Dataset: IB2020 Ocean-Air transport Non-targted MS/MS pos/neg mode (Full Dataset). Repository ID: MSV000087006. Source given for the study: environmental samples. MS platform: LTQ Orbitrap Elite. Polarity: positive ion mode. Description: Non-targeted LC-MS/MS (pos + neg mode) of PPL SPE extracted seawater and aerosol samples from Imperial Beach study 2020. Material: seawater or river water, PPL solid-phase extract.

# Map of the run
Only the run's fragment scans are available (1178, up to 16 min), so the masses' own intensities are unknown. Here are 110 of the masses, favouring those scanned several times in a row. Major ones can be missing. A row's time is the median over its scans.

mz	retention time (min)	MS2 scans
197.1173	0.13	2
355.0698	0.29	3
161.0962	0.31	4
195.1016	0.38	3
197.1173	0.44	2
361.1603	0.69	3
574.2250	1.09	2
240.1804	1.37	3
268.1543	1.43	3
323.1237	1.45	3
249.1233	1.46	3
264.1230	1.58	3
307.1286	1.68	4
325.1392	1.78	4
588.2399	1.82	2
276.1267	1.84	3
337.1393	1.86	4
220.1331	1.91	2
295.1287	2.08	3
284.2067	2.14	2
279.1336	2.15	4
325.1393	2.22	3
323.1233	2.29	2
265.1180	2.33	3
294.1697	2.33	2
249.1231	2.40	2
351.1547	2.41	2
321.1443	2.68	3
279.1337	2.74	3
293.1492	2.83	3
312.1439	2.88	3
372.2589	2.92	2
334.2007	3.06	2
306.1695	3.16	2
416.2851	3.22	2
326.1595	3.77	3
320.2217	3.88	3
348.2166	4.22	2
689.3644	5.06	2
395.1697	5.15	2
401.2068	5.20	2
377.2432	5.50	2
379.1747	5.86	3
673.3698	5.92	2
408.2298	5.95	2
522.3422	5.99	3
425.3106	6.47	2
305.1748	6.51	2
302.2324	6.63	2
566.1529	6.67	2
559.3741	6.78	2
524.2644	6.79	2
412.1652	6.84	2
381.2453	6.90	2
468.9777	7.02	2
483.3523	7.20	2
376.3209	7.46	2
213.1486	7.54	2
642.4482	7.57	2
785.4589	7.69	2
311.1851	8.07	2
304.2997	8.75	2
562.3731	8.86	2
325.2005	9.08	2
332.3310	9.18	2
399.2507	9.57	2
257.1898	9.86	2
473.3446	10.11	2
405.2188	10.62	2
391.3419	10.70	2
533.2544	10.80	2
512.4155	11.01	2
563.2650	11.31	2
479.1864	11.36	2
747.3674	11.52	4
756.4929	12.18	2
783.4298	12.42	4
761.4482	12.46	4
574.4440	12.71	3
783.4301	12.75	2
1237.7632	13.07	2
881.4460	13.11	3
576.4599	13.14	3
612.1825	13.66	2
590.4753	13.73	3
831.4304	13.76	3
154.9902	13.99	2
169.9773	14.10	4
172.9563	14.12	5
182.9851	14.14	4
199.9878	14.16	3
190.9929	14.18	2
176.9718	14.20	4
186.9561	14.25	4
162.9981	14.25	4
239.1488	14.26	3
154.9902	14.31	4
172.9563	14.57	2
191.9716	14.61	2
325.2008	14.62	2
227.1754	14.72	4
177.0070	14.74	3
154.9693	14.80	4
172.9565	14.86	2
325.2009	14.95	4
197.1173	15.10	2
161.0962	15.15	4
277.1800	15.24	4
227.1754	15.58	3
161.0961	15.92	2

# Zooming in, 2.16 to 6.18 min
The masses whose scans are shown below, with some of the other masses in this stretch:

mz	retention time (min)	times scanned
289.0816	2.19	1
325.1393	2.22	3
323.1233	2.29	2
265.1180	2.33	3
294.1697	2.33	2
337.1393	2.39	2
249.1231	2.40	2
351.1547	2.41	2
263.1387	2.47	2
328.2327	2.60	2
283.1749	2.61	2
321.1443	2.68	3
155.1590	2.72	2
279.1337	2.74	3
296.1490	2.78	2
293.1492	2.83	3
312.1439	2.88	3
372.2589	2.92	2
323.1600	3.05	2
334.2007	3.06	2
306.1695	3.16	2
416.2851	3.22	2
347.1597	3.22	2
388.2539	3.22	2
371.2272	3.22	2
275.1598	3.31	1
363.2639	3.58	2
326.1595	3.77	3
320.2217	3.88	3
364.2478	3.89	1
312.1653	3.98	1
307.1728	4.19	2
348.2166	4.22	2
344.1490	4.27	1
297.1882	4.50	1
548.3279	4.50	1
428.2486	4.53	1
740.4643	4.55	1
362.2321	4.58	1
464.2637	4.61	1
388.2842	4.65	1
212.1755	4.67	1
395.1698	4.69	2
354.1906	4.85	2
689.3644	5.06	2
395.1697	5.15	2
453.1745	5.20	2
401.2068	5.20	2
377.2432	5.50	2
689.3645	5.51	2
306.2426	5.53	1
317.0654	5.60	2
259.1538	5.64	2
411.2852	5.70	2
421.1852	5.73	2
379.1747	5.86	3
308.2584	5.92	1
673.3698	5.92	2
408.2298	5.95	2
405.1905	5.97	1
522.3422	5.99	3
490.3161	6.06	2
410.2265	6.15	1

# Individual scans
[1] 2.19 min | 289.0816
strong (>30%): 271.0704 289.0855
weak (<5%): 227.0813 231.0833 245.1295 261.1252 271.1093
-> Precursor loses H2O to 271.0704. Tentative formulas, best first: C14H13N2O5+, score 0.91. If right, neutral C14H12N2O5, [M+H]+. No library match.

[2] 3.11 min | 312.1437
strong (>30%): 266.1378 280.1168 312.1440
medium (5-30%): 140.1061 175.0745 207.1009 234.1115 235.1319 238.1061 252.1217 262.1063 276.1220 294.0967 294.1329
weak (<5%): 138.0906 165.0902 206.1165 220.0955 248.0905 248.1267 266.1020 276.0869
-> Likely formula C15H21NO6 ([M+H]+, ion C15H22NO6+).
Peaks:
312.1440 precursor
294.1329 C15H20NO5+ (H2O lost)
280.1168 C14H18NO5+ (CH4O lost)
276.1220 C15H18NO4+ (2 H2O lost)
266.1378 C14H20NO4+ (CH2O2 lost)
266.1020 C13H16NO5+ (C2H6O lost)
262.1063 C14H16NO4+
252.1217 C13H18NO4+ (C2H4O2 lost)
248.1267 C14H18NO3+ (CH2O2 + H2O lost)
248.0905 C13H14NO4+
238.1061 C12H16NO4+ (C3H6O2 lost)
235.1319 C14H19O3+ (CH3NO3 lost)
234.1115 C13H16NO3+ (C2H6O3 lost)
220.0955 C12H14NO3+ (C3H8O3 lost)
207.1009 C12H15O3+
206.1165 C12H16NO2+
175.0745 C11H11O2+
165.0902 C10H13O2+
140.1061 C8H14NO+
138.0906 C8H12NO+
Candidates for C15H21NO6 [M+H]+, with the chance of each:
Domoic acid, CC(=CC=CC(C)C(=O)O)C1CNC(C(=O)O)C1CC(=O)O 21%
other 79%

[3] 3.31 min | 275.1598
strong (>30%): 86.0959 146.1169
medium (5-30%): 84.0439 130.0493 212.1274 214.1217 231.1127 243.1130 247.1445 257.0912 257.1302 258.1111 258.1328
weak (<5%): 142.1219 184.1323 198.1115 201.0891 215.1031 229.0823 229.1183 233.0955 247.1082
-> Likely formula C12H22N2O5 ([M+H]+, ion C12H23N2O5+).
Peaks:
258.1328 C12H20NO5+ (NH3 lost)
212.1274 C11H18NO3+ (CH5NO2 lost)
198.1115 C10H16NO3+ (C2H7NO2 lost)
146.1169 C7H16NO2+
130.0493 C5H8NO3+
86.0959 C5H12N+
84.0439 C4H6NO+
Candidates for C12H22N2O5 [M+H]+, with the chance of each:
COC(=O)C(CC(C)C)NC(=O)CCC(N)C(=O)O (in silico) 23%
other 77%

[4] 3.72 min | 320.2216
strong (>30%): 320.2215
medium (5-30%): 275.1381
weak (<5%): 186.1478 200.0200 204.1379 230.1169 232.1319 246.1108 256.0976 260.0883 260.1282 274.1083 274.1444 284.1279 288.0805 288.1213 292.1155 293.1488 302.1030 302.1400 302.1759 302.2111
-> Best ion formula, uncertain: C19H30NO3+.

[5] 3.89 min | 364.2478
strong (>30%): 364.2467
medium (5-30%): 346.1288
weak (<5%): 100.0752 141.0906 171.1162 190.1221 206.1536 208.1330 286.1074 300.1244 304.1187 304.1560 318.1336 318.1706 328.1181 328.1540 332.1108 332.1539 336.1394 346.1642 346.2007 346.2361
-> Ion formula C21H34NO4+; adduct and structure open. A better scan would help confirm this.

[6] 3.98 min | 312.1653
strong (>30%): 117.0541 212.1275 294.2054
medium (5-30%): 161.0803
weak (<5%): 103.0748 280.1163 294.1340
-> Ion formula C12H26NO8+; adduct and structure open.
Peaks:
212.1275 C11H18NO3+
161.0803 C7H13O4+
117.0541 C5H9O3+
103.0748 C5H11O2+

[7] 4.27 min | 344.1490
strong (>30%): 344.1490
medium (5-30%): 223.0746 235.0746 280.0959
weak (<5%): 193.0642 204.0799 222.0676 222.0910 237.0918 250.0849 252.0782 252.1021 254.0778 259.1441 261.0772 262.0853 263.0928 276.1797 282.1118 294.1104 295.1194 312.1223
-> Likely formula C19H21NO5 ([M+H]+, ion C19H22NO5+).
Peaks:
344.1490 precursor
312.1223 C18H18NO4+ (CH4O lost)
295.1194 C18H17NO3+•
294.1104 C18H16NO3+
282.1118 C17H16NO3+ (C2H6O2 lost)
280.0959 C17H14NO3+
263.0928 C17H13NO2+•
262.0853 C17H12NO2+
250.0849 C16H12NO2+
235.0746 C16H11O2+
223.0746 C15H11O2+
222.0910 C15H12NO+
222.0676 C15H10O2+•
193.0642 C14H9O+

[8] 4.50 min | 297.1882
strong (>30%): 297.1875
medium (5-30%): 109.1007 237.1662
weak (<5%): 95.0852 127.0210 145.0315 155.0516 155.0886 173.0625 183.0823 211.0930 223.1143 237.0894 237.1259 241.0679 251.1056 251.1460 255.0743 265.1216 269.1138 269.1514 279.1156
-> Precursor loses C2H6O to 251.1460, C2H4O2 to 237.1662. By mass alone: 109.1007 C8H13+, 95.0852 C7H11+. Tentative formulas, best first: C17H29O2S+, score 0.48. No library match.

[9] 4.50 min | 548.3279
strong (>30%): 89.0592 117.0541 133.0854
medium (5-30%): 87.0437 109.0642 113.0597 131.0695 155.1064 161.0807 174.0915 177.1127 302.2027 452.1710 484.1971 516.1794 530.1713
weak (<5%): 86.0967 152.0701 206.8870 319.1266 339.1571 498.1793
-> [M+NH4]+ of C23H46O13; best candidate, uncertain: COC(=O)COCCOCCOCCOCCOCCOCCOCCOCCOCCOCCO. Likely class: Carboxylic acids and derivatives.
Peaks:
174.0915 C11H12NO+
161.0807 C7H13O4+
155.1064 C9H15O2+
152.0701 C8H10NO2+
133.0854 C6H13O3+
131.0695 C6H11O3+
117.0541 C5H9O3+
113.0597 C6H9O2+
109.0642 C7H9O+
89.0592 C4H9O2+
87.0437 C4H7O2+
Candidates for C23H46O13 [M+NH4]+, with the chance of each:
COC(=O)COCCOCCOCCOCCOCCOCCOCCOCCOCCOCCO 70%
O=C(O)CCOCCOCCOCCOCCOCCOCCOCCOCCOCCOCCO 4%
other 26%

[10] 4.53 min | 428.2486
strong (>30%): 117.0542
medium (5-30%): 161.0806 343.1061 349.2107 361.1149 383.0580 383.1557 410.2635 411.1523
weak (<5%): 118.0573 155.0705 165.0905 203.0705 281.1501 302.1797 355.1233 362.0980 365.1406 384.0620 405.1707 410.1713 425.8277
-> Likely formula C18H34O10 ([M+NH4]+, ion C18H38NO10+). A better scan would help confirm this.
Peaks:
165.0905 C10H13O2+
161.0806 C7H13O4+
117.0542 C5H9O3+
Candidates for C18H34O10 [M+NH4]+, with the chance of each:
CCOC(=O)CCOCCOCCOCCOCCOCCOCC(=O)OC 31%
other 69%

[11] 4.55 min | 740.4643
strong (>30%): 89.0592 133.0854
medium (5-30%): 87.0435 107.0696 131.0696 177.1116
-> [M+NH4]+ of C32H66O17, probably HO-PEG16-OH, OCCOCCOCCOCCOCCOCCOCCOCCOCCOCCOCCOCCOCCOCCOCCOCCO. Likely class: Organooxygen compounds.
Peaks:
177.1116 C8H17O4+ (piece *CCOCCOCCOCCO)
133.0854 C6H13O3+ (piece *CCOCCOCCO)
131.0696 C6H11O3+
107.0696 C4H11O3+ (piece *OCCOCCO)
89.0592 C4H9O2+ (piece *CCOCCO)
87.0435 C4H7O2+
Candidates for C32H66O17 [M+NH4]+, with the chance of each:
HO-PEG16-OH, OCCOCCOCCOCCOCCOCCOCCOCCOCCOCCOCCOCCOCCOCCOCCOCCO 83%
other 17%

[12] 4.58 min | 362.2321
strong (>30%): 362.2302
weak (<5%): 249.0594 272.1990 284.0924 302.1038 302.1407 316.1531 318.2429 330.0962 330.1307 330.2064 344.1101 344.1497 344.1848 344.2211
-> Best ion formula, uncertain: C21H32NO4+.

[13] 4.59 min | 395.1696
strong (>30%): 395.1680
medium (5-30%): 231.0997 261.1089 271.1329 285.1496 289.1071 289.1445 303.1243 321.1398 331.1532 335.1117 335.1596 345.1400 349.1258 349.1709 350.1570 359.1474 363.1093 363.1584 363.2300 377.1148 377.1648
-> Ion formula C20H27O8+; adduct and structure open. A better scan would help confirm this.

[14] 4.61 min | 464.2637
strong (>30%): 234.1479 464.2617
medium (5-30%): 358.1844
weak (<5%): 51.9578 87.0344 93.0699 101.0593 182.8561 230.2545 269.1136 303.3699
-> Best ion formula, uncertain: C25H38NO7+.
Peaks:
464.2617 precursor
358.1844 C17H28NO7+
234.1479 C14H20NO2+
101.0593 C5H9O2+
93.0699 C7H9+

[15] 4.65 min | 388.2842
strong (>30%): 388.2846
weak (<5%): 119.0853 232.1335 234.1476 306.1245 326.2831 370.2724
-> Ion formula C24H38NO3+; adduct and structure open.
Peaks:
388.2846 precursor
370.2724 C24H36NO2+ (H2O lost)
326.2831 C23H36N+ (CH2O3 lost)
234.1476 C14H20NO2+
119.0853 C9H11+

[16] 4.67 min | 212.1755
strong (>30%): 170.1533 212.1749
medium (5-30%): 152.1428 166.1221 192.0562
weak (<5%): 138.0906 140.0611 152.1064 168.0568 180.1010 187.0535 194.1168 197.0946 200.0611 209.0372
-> Best ion formula, uncertain: C11H22N3O+.
Peaks:
212.1749 precursor
170.1533 C10H20NO+ (CH2N2 lost)
166.1221 C10H16NO+ (CH6N2 lost)
152.1428 C10H18N+ (CH4N2O lost)

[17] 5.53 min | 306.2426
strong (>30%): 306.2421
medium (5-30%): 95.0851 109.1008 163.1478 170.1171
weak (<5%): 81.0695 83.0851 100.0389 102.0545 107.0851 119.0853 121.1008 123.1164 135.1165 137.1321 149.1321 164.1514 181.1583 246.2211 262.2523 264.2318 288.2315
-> Ion formula C19H32NO2+; adduct and structure open.
Peaks:
306.2421 precursor
288.2315 C19H30NO+ (H2O lost)
264.2318 C17H30NO+ (C2H2O lost)
262.2523 C18H32N+ (CO2 lost)
246.2211 C17H28N+ (C2H4O2 lost)
181.1583 C12H21O+
170.1171 C9H16NO2+
163.1478 C12H19+
149.1321 C11H17+
137.1321 C10H17+
135.1165 C10H15+
123.1164 C9H15+
121.1008 C9H13+
119.0853 C9H11+
109.1008 C8H13+
107.0851 C8H11+
102.0545 C4H8NO2+
100.0389 C4H6NO2+
95.0851 C7H11+
83.0851 C6H11+
81.0695 C6H9+

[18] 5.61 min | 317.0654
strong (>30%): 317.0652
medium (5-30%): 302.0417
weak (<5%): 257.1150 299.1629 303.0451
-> Ion formula C16H13O7+; adduct and structure open.
Peaks:
317.0652 precursor
302.0417 C15H10O7+•

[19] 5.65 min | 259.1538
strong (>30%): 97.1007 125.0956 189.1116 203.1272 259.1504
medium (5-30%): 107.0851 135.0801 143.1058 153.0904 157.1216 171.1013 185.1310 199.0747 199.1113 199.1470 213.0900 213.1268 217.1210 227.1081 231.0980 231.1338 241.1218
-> Ion formula C13H23O5+; adduct and structure open.
Peaks:
259.1504 precursor
203.1272 C10H19O4+ (C3H4O lost)
189.1116 C9H17O4+ (C4H6O lost)
171.1013 C9H15O3+ (C4H8O2 lost)
157.1216 C9H17O2+
153.0904 C9H13O2+
143.1058 C8H15O2+
135.0801 C9H11O+
125.0956 C8H13O+
107.0851 C8H11+
97.1007 C7H13+

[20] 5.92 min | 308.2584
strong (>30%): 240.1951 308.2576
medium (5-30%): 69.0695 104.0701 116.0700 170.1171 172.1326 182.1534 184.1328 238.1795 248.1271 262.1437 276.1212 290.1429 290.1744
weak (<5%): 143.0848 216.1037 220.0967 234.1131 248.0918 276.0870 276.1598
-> Best ion formula, uncertain: C19H34NO2+.
Peaks:
308.2576 precursor
240.1951 C14H26NO2+ (C5H8 lost)
238.1795 C14H24NO2+ (C5H10 lost)
184.1328 C10H18NO2+
182.1534 C11H20NO+
172.1326 C9H18NO2+
170.1171 C9H16NO2+
143.0848 C11H11+
116.0700 C5H10NO2+
104.0701 C4H10NO2+
69.0695 C5H9+

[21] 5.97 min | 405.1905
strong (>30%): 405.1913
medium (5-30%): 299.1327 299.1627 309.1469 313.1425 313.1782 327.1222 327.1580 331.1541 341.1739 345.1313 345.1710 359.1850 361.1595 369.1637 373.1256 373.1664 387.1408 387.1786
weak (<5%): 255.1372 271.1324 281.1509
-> Likely formula C22H28O7 ([M+H]+, ion C22H29O7+). Likely class: Prenol lipids.
Peaks:
405.1913 precursor
387.1786 C22H27O6+ (H2O lost)
345.1313 C19H21O6+ (C3H8O lost)
341.1739 C21H25O4+ (CH2O2 + H2O lost)
327.1580 C20H23O4+ (C2H6O3 lost)
327.1222 C19H19O5+
313.1782 C20H25O3+ (C2H4O4 lost)
313.1425 C19H21O4+ (C3H8O3 lost)
309.1469 C20H21O3+
299.1627 C19H23O3+
271.1324 C17H19O3+
255.1372 C17H19O2+

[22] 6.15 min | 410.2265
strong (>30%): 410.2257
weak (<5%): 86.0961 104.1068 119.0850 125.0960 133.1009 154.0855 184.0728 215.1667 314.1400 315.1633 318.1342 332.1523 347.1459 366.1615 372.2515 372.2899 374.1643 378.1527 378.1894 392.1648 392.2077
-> By mass alone: 154.0855 C8H12NO2+, 133.1009 C10H13+, 125.0960 C8H13O+, 119.0850 C9H11+, 104.1068 C5H14NO+, 86.0961 C5H12N+. No confident formula. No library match.

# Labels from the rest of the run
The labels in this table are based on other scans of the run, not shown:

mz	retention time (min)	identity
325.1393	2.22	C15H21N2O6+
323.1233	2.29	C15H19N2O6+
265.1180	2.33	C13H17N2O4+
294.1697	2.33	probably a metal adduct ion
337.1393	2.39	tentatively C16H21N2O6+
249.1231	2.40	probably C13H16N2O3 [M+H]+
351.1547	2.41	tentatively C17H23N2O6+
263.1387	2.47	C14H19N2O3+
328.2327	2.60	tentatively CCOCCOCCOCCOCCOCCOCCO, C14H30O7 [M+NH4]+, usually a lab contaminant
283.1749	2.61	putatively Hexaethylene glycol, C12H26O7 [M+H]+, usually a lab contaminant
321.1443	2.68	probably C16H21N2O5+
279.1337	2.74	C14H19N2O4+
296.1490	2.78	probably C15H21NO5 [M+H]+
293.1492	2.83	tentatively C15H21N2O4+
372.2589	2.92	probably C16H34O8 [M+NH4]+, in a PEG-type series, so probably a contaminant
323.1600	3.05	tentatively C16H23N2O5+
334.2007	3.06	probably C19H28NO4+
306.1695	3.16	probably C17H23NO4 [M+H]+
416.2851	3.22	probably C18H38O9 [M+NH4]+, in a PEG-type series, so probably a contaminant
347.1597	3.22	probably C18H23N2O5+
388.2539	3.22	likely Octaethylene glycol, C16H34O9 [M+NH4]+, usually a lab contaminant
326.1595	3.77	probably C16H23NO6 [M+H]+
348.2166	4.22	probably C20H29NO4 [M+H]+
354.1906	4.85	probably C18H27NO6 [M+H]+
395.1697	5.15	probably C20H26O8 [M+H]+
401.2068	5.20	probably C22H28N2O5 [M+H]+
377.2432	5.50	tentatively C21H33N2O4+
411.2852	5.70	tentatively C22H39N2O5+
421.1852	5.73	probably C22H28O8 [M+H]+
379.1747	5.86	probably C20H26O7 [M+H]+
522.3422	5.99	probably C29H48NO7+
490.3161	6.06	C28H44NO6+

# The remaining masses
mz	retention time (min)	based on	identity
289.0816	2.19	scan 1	unlabelled
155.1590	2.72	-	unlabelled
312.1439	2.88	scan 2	probably C15H21NO6 [M+H]+
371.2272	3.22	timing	probably [M+H]+ of the molecule that gives 388.2539 (likely Octaethylene glycol), usually a lab contaminant
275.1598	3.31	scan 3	probably C12H22N2O5 [M+H]+
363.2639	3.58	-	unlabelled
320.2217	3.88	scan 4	tentatively C19H30NO3+
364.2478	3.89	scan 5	probably C21H34NO4+
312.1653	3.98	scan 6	C12H26NO8+
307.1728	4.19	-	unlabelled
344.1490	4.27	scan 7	probably C19H21NO5 [M+H]+
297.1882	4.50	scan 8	unlabelled
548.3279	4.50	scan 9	tentatively COC(=O)COCCOCCOCCOCCOCCOCCOCCOCCOCCOCCO, C23H46O13 [M+NH4]+, usually a lab contaminant
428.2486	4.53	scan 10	probably C18H34O10 [M+NH4]+
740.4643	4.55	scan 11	likely HO-PEG16-OH, C32H66O17 [M+NH4]+, usually a lab contaminant
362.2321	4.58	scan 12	tentatively C21H32NO4+
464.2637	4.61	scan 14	tentatively C25H38NO7+
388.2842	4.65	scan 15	C24H38NO3+
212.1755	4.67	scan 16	tentatively C11H22N3O+
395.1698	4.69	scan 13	probably C20H27O8+
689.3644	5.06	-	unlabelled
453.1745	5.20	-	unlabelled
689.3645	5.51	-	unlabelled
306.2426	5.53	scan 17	C19H32NO2+
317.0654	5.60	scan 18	C16H13O7+
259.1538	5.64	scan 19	C13H23O5+
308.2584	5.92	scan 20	tentatively C19H34NO2+
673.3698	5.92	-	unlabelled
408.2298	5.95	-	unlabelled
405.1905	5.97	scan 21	probably C22H28O7 [M+H]+
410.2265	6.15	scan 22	unlabelled

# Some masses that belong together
- At 3.22 min, 2 masses probably come from one molecule, likely Octaethylene glycol (C16H34O9), usually a lab contaminant: 388.2539 [M+NH4]+ and 371.2272 [M+H]+.